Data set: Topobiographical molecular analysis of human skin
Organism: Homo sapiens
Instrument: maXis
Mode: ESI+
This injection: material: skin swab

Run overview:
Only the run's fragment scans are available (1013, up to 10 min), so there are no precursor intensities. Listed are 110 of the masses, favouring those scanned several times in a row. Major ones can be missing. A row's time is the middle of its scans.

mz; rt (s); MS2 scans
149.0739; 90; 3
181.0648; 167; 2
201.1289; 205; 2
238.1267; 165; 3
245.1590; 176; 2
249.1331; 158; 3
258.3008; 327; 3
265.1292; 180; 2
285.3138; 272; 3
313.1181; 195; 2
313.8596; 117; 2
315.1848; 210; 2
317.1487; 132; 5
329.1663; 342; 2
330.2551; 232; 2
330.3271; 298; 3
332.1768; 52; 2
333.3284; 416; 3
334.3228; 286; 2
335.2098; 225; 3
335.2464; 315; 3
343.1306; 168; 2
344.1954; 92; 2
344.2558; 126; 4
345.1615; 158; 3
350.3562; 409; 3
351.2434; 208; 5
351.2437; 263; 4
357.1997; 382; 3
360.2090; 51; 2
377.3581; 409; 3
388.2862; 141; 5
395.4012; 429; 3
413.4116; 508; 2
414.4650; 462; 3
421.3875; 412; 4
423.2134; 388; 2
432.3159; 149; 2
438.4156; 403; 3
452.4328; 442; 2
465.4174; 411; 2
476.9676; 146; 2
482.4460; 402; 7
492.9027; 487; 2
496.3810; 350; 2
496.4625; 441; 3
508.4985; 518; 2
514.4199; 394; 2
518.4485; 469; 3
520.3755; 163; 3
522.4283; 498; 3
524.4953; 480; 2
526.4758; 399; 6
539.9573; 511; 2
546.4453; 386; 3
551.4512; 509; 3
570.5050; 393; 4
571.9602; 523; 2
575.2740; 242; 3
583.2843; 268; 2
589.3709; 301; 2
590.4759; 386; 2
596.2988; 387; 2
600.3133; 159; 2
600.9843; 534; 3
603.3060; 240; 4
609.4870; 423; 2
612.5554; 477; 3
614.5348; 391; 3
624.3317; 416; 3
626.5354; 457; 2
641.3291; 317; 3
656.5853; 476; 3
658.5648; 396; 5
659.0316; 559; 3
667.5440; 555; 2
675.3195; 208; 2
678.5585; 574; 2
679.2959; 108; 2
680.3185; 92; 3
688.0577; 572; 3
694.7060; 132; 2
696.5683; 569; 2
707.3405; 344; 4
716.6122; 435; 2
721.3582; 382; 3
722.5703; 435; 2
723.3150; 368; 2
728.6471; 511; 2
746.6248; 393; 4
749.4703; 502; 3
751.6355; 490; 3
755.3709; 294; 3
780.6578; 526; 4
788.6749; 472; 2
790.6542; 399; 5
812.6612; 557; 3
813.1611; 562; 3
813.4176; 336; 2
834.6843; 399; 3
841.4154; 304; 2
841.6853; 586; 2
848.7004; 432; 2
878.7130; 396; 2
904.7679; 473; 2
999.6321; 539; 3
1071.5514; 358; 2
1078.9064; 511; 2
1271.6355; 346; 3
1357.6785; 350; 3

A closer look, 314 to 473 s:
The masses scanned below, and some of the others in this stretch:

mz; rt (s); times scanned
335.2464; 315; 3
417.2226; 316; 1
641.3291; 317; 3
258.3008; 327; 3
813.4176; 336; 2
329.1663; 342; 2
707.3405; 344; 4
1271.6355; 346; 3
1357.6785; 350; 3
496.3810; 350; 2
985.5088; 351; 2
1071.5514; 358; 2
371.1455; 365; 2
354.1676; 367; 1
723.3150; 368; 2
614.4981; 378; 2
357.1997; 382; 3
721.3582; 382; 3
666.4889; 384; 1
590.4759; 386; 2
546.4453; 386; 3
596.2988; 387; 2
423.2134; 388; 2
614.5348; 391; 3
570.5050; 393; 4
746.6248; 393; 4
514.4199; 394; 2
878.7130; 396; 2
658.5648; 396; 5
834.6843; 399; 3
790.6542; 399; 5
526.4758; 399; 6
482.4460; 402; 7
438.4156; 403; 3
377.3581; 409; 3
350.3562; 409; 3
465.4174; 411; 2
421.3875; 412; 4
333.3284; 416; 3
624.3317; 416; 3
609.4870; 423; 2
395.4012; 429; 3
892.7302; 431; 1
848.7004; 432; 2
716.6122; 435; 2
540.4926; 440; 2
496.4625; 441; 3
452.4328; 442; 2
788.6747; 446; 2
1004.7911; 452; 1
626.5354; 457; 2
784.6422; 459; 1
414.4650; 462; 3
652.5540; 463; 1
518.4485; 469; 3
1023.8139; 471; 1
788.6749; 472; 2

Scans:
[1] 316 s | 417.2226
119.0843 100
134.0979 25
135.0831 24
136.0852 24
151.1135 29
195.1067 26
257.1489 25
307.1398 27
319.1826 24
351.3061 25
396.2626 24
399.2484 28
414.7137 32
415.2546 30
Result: Best ion formula, uncertain: C22H34NaO6+. This scan alone may not settle the call.

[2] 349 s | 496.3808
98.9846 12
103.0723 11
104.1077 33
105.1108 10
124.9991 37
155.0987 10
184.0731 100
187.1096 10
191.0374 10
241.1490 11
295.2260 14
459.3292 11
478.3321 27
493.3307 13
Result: Best ion formula, uncertain: C25H55NO6P+. Estimated probability 0.54.
Chance of each structure for C25H54NO6P [M+H]+:
  13% 1-O-hexadecyl-2-C-methyl-3-phosphatidylcholine, CCCCCCCCCCCCCCCCOCC(C)(O)COP(=O)([O-])OCC[N+](C)(C)C
  87% other

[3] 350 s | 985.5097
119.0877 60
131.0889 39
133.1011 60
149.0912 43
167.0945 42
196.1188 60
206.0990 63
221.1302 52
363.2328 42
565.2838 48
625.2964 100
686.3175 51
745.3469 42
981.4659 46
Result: Best ion formula, uncertain: C51H78NaO17+. Another ion of the same compound would help confirm this. Estimated probability 0.74.

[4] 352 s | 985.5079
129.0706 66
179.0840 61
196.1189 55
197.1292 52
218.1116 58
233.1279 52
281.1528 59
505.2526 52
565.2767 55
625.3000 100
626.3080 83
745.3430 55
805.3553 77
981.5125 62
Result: Best ion formula, uncertain: C51H78NaO17+. Another ion of the same compound would help confirm this. Estimated probability 0.72.

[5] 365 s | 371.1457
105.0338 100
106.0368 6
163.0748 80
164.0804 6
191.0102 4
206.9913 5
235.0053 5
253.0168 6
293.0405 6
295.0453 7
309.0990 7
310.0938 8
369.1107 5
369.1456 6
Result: Best ion formula, uncertain: C21H23O6+. This scan alone may not settle the call. Estimated probability 0.83.

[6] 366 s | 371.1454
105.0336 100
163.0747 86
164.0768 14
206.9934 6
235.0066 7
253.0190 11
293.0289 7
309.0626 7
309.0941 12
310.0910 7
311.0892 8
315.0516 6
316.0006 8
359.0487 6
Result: Best ion formula, uncertain: C21H23O6+. This scan alone may not settle the call. Estimated probability 0.86.

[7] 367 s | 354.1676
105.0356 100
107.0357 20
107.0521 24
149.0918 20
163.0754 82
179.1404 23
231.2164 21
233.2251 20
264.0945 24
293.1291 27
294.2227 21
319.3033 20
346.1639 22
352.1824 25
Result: Best ion formula, uncertain: C21H24NO4+. This scan alone may not settle the call.

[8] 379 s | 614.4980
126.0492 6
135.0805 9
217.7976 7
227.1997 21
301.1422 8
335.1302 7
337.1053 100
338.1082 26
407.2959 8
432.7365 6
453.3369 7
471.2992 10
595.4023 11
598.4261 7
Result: Best ion formula, uncertain: C35H68NO7+.

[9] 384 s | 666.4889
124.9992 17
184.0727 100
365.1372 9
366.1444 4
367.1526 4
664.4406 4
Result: Tentatively the lipid LPC 30:4 (C38H70NO7P, [M+H-H2O]+). This scan alone may not settle the call. Estimated probability 0.66.

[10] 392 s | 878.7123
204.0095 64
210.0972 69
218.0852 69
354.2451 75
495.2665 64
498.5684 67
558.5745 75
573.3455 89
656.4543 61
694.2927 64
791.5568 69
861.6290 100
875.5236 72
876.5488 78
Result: Best ion formula, uncertain: C56H96NO6+. This scan alone may not settle the call.

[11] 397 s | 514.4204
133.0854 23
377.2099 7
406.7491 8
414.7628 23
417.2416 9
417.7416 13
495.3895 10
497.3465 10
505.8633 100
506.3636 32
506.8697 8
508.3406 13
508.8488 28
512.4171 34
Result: Best ion formula, uncertain: C26H58NO8+. The selected precursor is its M+2 isotope peak.

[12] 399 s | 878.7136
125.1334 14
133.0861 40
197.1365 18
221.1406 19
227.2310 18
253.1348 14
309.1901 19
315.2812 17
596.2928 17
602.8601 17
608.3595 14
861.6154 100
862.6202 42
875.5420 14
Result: Best ion formula, uncertain: C56H96NO6+. This scan alone may not settle the call.

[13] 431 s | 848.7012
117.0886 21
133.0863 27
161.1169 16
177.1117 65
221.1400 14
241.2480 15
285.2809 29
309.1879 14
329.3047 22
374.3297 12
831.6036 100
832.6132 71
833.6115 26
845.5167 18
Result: Best ion formula, uncertain: C46H94N3O10+. Another ion of the same compound would help confirm this.

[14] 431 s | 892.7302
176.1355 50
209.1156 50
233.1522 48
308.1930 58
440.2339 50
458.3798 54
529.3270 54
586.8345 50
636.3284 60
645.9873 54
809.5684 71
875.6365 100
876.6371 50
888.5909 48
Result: Best ion formula, uncertain: C57H98NO6+. This scan alone may not settle the call.

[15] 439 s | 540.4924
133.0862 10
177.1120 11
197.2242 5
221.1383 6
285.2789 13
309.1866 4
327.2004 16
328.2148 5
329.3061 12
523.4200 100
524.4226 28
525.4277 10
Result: Best ion formula, uncertain: C33H66NO4+. Much of the strong signal is not assigned to this ion.

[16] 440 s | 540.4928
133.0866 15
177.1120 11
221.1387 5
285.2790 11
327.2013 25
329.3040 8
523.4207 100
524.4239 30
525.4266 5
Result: Peaks explained: 329.3040 C20H41O3+, 285.2790 C18H37O2+. Best ion formula, uncertain: C33H66NO4+. Much of the strong signal is not assigned to this ion.

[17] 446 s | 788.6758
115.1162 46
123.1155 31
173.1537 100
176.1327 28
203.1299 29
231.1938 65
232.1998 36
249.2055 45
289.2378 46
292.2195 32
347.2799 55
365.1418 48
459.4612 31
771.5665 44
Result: Best ion formula, uncertain: C49H90NO6+.

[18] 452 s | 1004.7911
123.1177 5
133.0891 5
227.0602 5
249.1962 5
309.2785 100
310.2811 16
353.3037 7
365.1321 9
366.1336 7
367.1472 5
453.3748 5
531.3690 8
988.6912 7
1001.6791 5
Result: Best ion formula, uncertain: C61H107NNaO8+. Another ion of the same compound would help confirm this. Estimated probability 0.66.

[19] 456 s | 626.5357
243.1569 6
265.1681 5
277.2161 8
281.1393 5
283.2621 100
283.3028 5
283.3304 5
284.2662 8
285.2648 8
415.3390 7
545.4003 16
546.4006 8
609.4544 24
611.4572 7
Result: Best ion formula, uncertain: C37H72NO6+. Estimated probability 0.54.

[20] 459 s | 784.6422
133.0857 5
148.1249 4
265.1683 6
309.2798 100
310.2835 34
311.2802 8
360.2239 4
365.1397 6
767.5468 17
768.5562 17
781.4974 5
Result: Best ion formula, uncertain: C49H86NO6+.

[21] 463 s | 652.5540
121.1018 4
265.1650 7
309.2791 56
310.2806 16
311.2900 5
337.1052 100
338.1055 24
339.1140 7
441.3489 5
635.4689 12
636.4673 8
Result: Assigned ions: 311.2900 C20H39O2+, 309.2791 C20H37O2+, 265.1650 C12H25O6+. Best ion formula, uncertain: C39H74NO6+.

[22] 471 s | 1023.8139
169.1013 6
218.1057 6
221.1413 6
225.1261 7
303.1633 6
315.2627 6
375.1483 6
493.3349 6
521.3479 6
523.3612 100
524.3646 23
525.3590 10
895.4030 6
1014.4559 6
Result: Best ion formula, uncertain: C58H112NaO12+. Another ion of the same compound would help confirm this. Much of the strong signal is not assigned to this ion.

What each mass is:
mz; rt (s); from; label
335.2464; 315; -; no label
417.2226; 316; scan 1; tentatively C22H34NaO6+
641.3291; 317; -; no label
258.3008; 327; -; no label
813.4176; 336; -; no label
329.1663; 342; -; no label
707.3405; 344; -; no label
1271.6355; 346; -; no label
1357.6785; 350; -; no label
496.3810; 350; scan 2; tentatively C25H55NO6P+
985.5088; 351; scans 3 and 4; tentatively C51H78NaO17+
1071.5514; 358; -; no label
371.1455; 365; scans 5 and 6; tentatively C21H23O6+
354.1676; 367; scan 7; tentatively C21H24NO4+
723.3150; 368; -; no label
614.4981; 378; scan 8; tentatively C35H68NO7+
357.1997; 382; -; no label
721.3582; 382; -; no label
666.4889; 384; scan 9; tentatively LPC 30:4, C38H70NO7P [M+H-H2O]+
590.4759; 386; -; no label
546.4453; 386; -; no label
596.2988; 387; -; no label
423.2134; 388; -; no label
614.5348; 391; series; probably an ethoxylated polymer, in a series 44.026 Da apart in neutral mass
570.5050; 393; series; probably an ethoxylated polymer, in a series 44.026 Da apart in neutral mass
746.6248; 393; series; probably an ethoxylated polymer, in a series 44.026 Da apart in neutral mass
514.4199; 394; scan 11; perhaps an isotope peak of C26H58NO8+
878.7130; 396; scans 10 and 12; tentatively C56H96NO6+, in a PEG-type series, so probably a contaminant
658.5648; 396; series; probably an ethoxylated polymer, in a series 44.026 Da apart in neutral mass
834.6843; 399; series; probably an ethoxylated polymer, in a series 44.026 Da apart in neutral mass
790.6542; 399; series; probably an ethoxylated polymer, in a series 44.026 Da apart in neutral mass
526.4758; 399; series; probably an ethoxylated polymer, in a series 44.026 Da apart in neutral mass
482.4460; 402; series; probably an ethoxylated polymer, in a series 44.026 Da apart in neutral mass
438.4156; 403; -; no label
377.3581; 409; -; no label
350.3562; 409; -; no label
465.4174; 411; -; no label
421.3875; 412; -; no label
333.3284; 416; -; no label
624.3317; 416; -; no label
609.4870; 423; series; probably an ethoxylated polymer, in a series 44.026 Da apart in neutral mass
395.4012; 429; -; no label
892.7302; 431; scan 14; tentatively C57H98NO6+
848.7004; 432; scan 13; tentatively C46H94N3O10+
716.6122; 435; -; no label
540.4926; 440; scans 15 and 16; tentatively C33H66NO4+ (the spectrum may be mixed)
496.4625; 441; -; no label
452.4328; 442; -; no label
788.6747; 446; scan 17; tentatively C49H90NO6+
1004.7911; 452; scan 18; tentatively C61H107NNaO8+
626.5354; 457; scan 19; tentatively C37H72NO6+
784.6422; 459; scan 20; tentatively C49H86NO6+
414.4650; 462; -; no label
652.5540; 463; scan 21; tentatively C39H74NO6+
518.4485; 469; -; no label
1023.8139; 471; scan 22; tentatively C58H112NaO12+ (the spectrum may be mixed)
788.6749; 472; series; probably an ethoxylated polymer, in a series 44.026 Da apart in neutral mass